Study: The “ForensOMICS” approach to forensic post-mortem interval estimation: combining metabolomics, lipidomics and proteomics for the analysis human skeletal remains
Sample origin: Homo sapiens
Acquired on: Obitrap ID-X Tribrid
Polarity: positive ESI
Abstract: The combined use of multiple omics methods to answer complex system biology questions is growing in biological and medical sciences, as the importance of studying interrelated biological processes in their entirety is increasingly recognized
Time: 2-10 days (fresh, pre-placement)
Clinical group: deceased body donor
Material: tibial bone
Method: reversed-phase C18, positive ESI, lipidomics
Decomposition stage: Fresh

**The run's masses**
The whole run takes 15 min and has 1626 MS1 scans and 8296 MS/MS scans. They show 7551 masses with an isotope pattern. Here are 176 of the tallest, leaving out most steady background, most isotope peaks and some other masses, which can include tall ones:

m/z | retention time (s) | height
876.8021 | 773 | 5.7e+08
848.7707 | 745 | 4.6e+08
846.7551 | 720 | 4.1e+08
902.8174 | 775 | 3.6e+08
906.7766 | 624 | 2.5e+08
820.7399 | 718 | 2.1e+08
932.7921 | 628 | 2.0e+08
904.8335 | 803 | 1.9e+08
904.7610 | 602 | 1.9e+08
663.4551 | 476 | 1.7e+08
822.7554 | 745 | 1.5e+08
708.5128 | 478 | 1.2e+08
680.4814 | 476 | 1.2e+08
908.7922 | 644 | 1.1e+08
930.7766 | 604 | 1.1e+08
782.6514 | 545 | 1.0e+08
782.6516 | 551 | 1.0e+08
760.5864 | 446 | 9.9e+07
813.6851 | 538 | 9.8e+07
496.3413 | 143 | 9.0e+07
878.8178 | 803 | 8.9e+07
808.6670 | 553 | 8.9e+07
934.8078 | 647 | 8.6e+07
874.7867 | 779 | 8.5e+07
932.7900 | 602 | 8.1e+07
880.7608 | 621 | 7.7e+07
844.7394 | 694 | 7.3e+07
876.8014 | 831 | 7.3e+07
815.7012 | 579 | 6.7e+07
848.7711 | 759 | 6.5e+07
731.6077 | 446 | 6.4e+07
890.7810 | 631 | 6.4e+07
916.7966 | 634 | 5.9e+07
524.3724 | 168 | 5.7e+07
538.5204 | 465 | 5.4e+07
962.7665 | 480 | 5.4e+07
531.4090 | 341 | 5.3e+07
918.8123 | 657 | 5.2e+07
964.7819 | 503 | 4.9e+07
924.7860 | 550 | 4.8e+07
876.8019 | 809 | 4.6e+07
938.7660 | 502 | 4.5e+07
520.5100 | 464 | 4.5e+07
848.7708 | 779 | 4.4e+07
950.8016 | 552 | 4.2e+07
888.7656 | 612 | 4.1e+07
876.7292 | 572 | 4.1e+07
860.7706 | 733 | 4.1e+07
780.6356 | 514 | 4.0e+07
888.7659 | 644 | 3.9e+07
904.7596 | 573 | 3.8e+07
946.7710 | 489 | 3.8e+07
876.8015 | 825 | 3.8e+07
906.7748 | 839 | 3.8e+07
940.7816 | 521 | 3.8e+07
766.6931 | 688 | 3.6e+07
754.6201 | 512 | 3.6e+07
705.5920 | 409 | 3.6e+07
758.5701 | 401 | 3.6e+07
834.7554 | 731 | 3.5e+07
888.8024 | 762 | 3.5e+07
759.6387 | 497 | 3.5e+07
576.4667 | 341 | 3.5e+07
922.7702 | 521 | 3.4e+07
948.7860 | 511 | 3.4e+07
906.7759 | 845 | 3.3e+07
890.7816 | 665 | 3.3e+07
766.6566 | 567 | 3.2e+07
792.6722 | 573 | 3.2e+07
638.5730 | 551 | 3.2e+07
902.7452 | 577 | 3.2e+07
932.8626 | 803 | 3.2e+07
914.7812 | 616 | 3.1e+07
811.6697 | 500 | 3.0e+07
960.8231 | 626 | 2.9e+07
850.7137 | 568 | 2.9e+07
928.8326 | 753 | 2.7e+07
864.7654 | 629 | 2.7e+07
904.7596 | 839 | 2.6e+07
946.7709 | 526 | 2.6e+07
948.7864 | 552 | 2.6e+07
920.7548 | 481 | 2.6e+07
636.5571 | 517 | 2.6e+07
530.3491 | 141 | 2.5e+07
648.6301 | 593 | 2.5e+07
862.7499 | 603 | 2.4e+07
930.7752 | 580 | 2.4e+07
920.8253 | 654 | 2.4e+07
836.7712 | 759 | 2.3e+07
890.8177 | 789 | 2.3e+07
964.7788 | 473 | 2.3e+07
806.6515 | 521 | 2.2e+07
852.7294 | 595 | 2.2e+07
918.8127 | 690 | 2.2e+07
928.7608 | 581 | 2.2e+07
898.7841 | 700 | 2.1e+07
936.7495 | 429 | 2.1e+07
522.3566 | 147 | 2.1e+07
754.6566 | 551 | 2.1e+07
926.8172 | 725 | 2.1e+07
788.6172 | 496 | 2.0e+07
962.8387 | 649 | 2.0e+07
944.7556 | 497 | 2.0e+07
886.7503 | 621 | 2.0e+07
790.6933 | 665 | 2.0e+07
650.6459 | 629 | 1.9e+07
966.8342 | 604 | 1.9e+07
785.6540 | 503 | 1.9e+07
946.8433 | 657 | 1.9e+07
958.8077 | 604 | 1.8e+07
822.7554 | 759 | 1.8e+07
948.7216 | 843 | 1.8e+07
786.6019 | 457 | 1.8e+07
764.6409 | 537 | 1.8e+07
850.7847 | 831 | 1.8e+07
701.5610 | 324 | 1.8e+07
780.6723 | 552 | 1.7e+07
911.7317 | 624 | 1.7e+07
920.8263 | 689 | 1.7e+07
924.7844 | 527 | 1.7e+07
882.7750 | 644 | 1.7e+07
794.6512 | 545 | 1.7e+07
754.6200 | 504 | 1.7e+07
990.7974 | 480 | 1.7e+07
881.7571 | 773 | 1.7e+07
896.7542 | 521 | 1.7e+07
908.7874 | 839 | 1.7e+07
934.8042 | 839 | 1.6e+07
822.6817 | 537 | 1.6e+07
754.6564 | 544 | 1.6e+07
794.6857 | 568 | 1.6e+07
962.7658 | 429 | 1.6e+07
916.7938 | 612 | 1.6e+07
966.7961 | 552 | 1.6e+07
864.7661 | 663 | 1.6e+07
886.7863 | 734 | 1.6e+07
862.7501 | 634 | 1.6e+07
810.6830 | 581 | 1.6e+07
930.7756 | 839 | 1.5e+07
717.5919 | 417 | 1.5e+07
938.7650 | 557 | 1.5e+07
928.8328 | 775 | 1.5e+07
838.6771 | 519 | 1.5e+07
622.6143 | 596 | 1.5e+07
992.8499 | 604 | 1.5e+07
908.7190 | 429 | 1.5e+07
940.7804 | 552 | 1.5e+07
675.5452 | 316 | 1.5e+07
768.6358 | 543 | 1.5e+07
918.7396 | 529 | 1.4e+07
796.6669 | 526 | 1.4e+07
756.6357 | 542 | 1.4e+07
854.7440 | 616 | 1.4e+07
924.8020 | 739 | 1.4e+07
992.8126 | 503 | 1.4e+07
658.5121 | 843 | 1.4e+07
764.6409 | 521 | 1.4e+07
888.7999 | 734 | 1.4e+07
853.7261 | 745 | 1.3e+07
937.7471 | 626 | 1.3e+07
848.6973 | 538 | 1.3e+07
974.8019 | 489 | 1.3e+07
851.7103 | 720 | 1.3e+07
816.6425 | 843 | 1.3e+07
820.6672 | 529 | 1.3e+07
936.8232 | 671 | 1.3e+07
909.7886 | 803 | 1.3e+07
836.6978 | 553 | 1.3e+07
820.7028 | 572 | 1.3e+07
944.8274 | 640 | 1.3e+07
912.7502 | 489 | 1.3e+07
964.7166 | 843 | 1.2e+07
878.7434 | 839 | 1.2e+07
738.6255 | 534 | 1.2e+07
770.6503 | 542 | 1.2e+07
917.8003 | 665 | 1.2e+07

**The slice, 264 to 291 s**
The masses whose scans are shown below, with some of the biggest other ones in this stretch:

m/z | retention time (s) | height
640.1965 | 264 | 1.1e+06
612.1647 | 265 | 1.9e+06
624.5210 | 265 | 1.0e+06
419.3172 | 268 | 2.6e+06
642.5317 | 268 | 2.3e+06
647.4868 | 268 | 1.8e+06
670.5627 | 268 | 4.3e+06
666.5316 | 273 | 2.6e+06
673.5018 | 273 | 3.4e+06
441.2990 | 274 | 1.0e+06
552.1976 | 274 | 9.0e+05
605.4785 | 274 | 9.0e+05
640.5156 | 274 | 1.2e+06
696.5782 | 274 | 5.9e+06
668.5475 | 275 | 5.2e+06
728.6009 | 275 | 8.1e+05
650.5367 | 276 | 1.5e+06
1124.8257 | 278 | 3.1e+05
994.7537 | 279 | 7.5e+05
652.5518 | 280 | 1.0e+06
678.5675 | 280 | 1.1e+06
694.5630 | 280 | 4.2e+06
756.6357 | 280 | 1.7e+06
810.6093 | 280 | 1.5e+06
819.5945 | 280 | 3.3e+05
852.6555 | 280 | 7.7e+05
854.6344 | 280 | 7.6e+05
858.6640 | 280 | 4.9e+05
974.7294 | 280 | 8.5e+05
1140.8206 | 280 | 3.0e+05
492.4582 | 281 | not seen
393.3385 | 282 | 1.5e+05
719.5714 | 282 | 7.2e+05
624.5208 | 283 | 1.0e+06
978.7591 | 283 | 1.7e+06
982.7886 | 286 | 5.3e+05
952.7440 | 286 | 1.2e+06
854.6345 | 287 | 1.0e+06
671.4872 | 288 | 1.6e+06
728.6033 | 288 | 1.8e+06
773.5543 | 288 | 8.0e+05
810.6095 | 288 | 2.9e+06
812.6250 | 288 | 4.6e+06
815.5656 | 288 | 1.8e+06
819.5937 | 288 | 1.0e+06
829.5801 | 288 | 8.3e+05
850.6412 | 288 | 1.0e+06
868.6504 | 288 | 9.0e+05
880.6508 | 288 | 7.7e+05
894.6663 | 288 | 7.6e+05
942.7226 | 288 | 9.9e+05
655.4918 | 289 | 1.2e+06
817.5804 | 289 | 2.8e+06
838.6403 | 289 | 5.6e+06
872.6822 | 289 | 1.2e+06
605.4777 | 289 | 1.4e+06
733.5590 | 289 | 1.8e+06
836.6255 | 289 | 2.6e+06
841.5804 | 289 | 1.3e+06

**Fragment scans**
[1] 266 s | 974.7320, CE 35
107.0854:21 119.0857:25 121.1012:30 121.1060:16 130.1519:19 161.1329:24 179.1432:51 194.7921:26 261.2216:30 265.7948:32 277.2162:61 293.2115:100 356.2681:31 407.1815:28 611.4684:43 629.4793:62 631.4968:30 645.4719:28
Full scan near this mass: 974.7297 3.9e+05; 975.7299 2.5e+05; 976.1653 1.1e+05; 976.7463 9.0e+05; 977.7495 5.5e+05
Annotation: Small ions: 161.1329 C12H17+, 119.0857 C9H11+, 107.0854 C8H11+.

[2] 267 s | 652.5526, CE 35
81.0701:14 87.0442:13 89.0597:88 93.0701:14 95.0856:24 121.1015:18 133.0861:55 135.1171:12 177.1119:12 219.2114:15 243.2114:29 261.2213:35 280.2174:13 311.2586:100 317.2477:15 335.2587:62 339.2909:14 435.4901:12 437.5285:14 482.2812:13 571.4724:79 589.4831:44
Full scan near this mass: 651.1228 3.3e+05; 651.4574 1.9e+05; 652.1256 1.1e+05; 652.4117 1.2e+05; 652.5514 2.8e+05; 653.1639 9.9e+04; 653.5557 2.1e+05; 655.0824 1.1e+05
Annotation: Best ion formula, uncertain: C39H74NO6+. The spectrum may be mixed.
Peaks:
81.0701 C6H9+
87.0442 C4H7O2+
93.0701 C7H9+
95.0856 C7H11+
219.2114 C16H27+
243.2114 C18H27+
261.2213 C18H29O+
280.2174 C21H28+•
311.2586 C19H35O3+
317.2477 C21H33O2+
335.2587 C21H35O3+
339.2909 C21H39O3+
571.4724 C37H63O4+
589.4831 C37H65O5+

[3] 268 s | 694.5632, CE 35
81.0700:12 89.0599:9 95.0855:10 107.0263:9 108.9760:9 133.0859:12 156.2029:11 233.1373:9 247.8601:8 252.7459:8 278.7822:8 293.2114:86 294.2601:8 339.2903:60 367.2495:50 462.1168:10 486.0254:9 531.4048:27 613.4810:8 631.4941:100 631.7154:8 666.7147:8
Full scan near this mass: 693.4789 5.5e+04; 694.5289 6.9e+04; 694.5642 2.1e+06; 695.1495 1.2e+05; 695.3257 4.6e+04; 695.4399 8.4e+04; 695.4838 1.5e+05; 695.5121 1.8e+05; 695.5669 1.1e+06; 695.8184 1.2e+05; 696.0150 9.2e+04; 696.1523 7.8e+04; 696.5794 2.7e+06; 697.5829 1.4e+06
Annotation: Formula candidates: C41H76NO7+ 0.73. The first would be C41H75NO7 as [M+H]+. Assuming C41H76NO7+: peaks explained: 631.4941 C39H67O6+, 613.4810 C39H65O5+, 367.2495 C21H35O5+, 339.2903 C21H39O3+, 293.2114 C18H29O3+, 233.1373 C11H21O5+, 95.0855 C7H11+, 81.0700 C6H9+.

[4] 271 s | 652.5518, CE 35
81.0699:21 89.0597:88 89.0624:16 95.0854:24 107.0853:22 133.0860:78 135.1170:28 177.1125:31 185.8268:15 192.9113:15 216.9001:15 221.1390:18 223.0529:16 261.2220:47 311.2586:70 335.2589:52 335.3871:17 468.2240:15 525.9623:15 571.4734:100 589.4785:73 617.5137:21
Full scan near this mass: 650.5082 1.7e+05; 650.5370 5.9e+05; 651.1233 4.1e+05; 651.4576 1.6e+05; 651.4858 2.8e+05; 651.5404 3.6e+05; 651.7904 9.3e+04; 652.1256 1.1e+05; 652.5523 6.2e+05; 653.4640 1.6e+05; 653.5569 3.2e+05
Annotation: Best ion formula, uncertain: C39H74NO6+.
Peaks:
81.0699 C6H9+
95.0854 C7H11+
107.0853 C8H11+
261.2220 C18H29O+
311.2586 C19H35O3+
335.2589 C21H35O3+
571.4734 C37H63O4+
617.5137 C39H69O5+

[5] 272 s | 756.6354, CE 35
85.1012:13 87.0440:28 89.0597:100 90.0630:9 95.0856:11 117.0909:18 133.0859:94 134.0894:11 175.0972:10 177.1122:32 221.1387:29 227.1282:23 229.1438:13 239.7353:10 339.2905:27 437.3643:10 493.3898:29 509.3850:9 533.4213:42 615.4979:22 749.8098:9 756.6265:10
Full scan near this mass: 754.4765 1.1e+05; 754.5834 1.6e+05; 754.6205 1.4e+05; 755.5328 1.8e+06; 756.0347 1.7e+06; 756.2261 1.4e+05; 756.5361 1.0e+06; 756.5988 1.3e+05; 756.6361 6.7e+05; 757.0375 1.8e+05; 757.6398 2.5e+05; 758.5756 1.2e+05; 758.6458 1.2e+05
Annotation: Best ion formula, uncertain: C44H86NO8+. A better scan would help confirm this. The spectrum may be mixed.
Peaks:
85.1012 C6H13+
87.0440 C4H7O2+
95.0856 C7H11+
117.0909 C6H13O2+
175.0972 C8H15O4+
227.1282 C12H19O4+
229.1438 C12H21O4+
339.2905 C21H39O3+
437.3643 C27H49O4+
756.6265 C44H86NO8+ (precursor)

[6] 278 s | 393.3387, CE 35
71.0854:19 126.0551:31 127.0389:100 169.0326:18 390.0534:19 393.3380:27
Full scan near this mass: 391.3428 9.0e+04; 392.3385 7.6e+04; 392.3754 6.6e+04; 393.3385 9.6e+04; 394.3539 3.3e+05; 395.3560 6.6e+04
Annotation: Small ions: 127.0389 C6H7O3+, 126.0551 C6H8NO2+, 71.0854 C5H11+.

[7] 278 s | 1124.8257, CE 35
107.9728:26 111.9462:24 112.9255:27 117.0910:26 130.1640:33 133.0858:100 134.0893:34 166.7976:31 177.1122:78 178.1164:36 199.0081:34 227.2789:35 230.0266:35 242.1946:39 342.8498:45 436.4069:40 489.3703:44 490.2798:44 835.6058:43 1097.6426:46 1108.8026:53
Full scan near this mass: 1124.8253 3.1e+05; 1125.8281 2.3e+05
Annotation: Small ions: 117.0910 C6H13O2+.

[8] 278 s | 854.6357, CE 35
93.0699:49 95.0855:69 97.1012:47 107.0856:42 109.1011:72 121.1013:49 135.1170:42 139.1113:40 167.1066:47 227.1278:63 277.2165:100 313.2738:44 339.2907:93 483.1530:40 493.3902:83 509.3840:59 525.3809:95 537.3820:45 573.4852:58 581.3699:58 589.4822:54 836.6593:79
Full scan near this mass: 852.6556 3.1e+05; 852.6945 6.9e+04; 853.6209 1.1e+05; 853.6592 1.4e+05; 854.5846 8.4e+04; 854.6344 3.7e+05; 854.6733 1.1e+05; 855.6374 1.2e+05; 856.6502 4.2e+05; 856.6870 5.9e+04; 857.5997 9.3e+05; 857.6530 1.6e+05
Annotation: Small ions: 109.1011 C8H13+, 107.0856 C8H11+, 97.1012 C7H13+, 95.0855 C7H11+, 93.0699 C7H9+.

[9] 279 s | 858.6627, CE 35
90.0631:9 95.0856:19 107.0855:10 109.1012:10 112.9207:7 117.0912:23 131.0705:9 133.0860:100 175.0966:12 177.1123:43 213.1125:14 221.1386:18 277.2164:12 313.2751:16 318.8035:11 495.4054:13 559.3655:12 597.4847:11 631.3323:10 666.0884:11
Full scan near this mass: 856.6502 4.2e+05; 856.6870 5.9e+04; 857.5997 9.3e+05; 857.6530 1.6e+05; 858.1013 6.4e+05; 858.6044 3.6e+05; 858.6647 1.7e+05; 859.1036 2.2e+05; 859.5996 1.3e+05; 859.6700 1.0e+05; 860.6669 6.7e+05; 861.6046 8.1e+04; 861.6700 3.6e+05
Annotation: Small ions: 131.0705 C6H11O3+, 117.0912 C6H13O2+, 109.1012 C8H13+, 107.0855 C8H11+, 95.0856 C7H11+. The spectrum may be mixed.

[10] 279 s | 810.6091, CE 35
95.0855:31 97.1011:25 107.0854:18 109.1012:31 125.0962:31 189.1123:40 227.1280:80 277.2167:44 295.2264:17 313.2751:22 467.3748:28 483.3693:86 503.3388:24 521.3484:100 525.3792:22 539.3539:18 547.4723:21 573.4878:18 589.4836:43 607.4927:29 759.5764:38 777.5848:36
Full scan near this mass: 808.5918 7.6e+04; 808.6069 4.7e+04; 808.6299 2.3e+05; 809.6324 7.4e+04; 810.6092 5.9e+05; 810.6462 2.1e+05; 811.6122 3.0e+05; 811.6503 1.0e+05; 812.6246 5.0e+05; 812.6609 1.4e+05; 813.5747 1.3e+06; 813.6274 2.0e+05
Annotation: Small ions: 125.0962 C8H13O+, 109.1012 C8H13+, 107.0854 C8H11+, 97.1011 C7H13+, 95.0855 C7H11+.

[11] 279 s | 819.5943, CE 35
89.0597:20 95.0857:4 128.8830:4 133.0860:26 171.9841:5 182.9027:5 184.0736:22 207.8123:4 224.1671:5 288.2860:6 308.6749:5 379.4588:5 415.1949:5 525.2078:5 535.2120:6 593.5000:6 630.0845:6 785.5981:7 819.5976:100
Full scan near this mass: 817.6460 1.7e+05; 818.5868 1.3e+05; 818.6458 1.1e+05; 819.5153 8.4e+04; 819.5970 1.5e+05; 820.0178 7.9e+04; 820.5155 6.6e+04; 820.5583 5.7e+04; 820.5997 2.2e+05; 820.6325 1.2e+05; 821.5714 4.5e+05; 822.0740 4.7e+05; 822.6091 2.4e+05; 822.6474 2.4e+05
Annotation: Small ions: 95.0857 C7H11+, 89.0597 C4H9O2+. The spectrum may be mixed.

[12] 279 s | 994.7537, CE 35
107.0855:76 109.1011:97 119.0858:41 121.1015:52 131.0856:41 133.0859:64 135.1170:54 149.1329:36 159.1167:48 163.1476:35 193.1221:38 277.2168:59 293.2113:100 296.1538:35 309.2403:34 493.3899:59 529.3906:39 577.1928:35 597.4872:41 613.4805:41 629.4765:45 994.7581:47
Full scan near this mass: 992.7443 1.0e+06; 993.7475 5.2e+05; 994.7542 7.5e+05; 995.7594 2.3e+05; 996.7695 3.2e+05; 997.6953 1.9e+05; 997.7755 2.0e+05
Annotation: Small ions: 163.1476 C12H19+, 159.1167 C12H15+, 149.1329 C11H17+, 131.0856 C10H11+, 119.0858 C9H11+, 109.1011 C8H13+, 107.0855 C8H11+.

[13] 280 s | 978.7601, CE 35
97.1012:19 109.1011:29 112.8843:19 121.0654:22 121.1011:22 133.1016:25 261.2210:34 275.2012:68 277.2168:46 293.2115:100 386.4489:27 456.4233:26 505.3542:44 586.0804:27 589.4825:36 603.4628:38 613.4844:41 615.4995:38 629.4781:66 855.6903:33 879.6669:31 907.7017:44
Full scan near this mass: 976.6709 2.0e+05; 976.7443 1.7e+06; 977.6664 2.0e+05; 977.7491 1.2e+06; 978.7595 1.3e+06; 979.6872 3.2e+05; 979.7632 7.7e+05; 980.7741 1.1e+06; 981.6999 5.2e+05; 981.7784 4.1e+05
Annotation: Small ions: 121.0654 C8H9O+, 109.1011 C8H13+, 97.1012 C7H13+.

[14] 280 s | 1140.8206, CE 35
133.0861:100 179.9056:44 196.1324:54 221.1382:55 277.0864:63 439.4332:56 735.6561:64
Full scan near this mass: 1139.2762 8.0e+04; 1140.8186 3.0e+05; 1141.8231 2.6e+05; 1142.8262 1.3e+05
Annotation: Best ion formula, uncertain: C56H118NO21+.
Peaks:
196.1324 C11H18NO2+
221.1382 C10H21O5+
277.0864 C18H13O3+

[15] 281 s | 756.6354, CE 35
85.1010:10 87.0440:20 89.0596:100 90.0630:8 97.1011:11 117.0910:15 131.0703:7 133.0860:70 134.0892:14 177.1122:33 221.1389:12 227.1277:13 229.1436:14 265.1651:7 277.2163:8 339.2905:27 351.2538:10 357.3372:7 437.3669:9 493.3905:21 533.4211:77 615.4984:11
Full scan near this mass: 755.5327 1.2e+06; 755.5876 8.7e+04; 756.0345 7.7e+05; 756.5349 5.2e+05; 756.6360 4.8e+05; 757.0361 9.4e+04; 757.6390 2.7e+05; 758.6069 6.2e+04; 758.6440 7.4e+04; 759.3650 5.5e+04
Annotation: Best ion formula, uncertain: C44H86NO8+. A better scan would help confirm this. The spectrum may be mixed.
Peaks:
85.1010 C6H13+
87.0440 C4H7O2+
97.1011 C7H13+
117.0910 C6H13O2+
131.0703 C6H11O3+
227.1277 C12H19O4+
229.1436 C12H21O4+
265.1651 C12H25O6+
277.2163 C18H29O2+
339.2905 C21H39O3+
351.2538 C21H35O4+
357.3372 C22H45O3+

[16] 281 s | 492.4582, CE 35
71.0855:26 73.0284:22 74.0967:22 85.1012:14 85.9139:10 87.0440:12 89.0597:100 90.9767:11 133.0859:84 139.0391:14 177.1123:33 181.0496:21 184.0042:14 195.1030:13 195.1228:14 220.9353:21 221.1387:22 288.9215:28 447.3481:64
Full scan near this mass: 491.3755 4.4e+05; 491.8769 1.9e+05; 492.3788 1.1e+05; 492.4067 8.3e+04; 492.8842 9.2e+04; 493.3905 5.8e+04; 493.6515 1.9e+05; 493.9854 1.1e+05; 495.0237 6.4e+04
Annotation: Small ions: 139.0391 C7H7O3+, 89.0597 C4H9O2+, 87.0440 C4H7O2+, 85.1012 C6H13+, 74.0967 C4H12N+, 73.0284 C3H5O2+, 71.0855 C5H11+.

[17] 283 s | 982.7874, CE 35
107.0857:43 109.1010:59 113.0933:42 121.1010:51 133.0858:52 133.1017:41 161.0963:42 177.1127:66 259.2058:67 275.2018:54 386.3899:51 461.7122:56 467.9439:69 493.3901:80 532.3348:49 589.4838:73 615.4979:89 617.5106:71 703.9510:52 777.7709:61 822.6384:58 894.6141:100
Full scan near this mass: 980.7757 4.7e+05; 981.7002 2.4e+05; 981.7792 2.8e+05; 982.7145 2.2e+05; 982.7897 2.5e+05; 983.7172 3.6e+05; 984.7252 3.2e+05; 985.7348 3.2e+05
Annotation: Best ion formula, uncertain: C64H104NO6+.
Peaks:
107.0857 C8H11+
109.1010 C8H13+
161.0963 C11H13O+
259.2058 C18H27O+
275.2018 C18H27O2+
386.3899 C28H50+•
493.3901 C30H53O5+
589.4838 C37H65O5+
615.4979 C39H67O5+
617.5106 C46H65+
822.6384 C55H84NO4+

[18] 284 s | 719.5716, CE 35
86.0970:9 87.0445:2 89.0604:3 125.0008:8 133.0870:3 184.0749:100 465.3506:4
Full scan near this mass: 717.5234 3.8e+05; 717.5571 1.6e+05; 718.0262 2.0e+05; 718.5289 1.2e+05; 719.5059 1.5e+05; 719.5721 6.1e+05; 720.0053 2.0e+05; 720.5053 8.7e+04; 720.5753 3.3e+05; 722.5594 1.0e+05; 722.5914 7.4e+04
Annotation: Likely formula C39H79N2O7P ([M+H]+, ion C39H80N2O7P+).
Peaks:
86.0970 C5H12N+
184.0749 C12H10NO+

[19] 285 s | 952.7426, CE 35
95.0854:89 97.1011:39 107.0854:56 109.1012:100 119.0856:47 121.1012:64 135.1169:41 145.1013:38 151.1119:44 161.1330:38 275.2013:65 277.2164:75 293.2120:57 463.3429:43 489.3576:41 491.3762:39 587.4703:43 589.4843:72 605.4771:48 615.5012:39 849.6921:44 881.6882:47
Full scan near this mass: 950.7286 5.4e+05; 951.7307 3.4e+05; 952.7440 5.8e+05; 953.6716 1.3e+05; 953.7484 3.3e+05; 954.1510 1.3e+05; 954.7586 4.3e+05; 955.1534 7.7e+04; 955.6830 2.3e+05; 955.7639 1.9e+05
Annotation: Small ions: 161.1330 C12H17+, 151.1119 C10H15O+, 145.1013 C11H13+, 119.0856 C9H11+, 109.1012 C8H13+, 107.0854 C8H11+, 97.1011 C7H13+, 95.0854 C7H11+.

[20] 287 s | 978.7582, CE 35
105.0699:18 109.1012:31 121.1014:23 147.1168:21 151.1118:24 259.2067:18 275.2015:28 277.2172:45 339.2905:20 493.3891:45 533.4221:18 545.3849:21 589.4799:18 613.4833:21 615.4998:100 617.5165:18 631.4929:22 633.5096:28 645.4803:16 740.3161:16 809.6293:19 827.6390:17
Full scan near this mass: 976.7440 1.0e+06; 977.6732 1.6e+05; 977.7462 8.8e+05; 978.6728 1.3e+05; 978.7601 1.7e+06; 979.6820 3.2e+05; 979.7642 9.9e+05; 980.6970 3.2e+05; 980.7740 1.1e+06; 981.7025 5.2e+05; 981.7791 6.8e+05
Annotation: Small ions: 151.1118 C10H15O+, 147.1168 C11H15+, 109.1012 C8H13+, 105.0699 C8H9+.

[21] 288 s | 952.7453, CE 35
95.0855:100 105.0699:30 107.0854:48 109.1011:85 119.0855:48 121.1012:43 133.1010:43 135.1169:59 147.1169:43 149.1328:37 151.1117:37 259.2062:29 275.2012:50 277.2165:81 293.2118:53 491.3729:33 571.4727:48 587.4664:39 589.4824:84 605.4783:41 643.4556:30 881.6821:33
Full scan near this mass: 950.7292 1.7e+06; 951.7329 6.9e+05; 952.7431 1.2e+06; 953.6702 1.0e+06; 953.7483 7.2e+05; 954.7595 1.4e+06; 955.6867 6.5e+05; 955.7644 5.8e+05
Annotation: Small ions: 151.1117 C10H15O+, 149.1328 C11H17+, 147.1169 C11H15+, 119.0855 C9H11+, 109.1011 C8H13+, 107.0854 C8H11+, 105.0699 C8H9+, 95.0855 C7H11+.

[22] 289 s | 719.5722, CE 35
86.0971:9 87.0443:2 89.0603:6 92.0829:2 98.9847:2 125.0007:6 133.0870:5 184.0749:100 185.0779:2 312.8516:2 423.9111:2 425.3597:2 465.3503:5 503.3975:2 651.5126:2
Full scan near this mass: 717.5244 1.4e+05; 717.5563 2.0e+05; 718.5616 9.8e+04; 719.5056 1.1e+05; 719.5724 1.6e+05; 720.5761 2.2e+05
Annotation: Small ions: 89.0603 C4H9O2+, 86.0971 C5H12N+.

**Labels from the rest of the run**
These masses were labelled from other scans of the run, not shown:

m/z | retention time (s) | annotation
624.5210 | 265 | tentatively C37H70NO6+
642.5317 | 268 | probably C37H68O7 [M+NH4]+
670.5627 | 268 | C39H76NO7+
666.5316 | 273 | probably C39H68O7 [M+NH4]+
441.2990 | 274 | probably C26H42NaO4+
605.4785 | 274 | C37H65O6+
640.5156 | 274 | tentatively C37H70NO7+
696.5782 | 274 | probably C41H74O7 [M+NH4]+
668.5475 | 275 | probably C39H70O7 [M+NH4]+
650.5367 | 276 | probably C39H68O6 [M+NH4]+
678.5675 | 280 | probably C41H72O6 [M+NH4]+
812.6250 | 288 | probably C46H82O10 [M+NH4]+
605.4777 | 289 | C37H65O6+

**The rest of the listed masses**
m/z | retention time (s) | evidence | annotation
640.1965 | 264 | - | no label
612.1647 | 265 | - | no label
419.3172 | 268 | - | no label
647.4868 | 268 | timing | probably [M+Na]+ of the molecule that gives 642.5317 (C37H68O7)
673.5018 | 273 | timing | probably [M+Na]+ of the molecule that gives 668.5475 (C39H70O7)
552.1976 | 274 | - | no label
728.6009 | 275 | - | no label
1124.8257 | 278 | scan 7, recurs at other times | no label (perhaps background, or a peak's tail)
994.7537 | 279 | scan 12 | no label
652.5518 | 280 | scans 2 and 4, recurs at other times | tentatively C39H74NO6+ (the spectrum may be mixed) (perhaps background, or a peak's tail)
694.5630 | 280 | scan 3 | no label
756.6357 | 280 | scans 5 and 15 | tentatively C44H86NO8+ (the spectrum may be mixed)
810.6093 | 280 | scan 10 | no label
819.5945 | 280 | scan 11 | no label
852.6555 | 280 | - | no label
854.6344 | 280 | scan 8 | no label
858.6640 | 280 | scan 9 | no label
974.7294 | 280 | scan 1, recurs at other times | no label (perhaps background, or a peak's tail)
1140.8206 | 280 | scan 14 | tentatively C56H118NO21+
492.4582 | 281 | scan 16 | no label
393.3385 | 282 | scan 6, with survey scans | probably an isotope peak of 391.3433
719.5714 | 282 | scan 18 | probably C39H79N2O7P [M+H]+
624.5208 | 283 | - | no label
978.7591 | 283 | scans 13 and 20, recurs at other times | no label (perhaps background, or a peak's tail)
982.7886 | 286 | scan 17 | tentatively C64H104NO6+
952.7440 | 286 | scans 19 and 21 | no label
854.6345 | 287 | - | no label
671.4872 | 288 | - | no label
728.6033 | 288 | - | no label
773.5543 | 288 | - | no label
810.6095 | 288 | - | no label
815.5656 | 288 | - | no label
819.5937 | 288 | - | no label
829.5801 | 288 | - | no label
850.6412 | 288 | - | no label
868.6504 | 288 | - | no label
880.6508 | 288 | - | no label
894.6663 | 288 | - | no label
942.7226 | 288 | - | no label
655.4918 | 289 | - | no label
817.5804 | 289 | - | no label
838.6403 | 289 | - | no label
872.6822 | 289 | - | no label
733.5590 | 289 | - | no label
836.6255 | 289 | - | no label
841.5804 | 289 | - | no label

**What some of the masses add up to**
- At 268 s, 2 masses probably come from one molecule, C37H68O7: 642.5317 [M+NH4]+ and 647.4868 [M+Na]+.
- At 275 s, 2 masses probably come from one molecule, C39H70O7: 668.5475 [M+NH4]+ and 673.5018 [M+Na]+.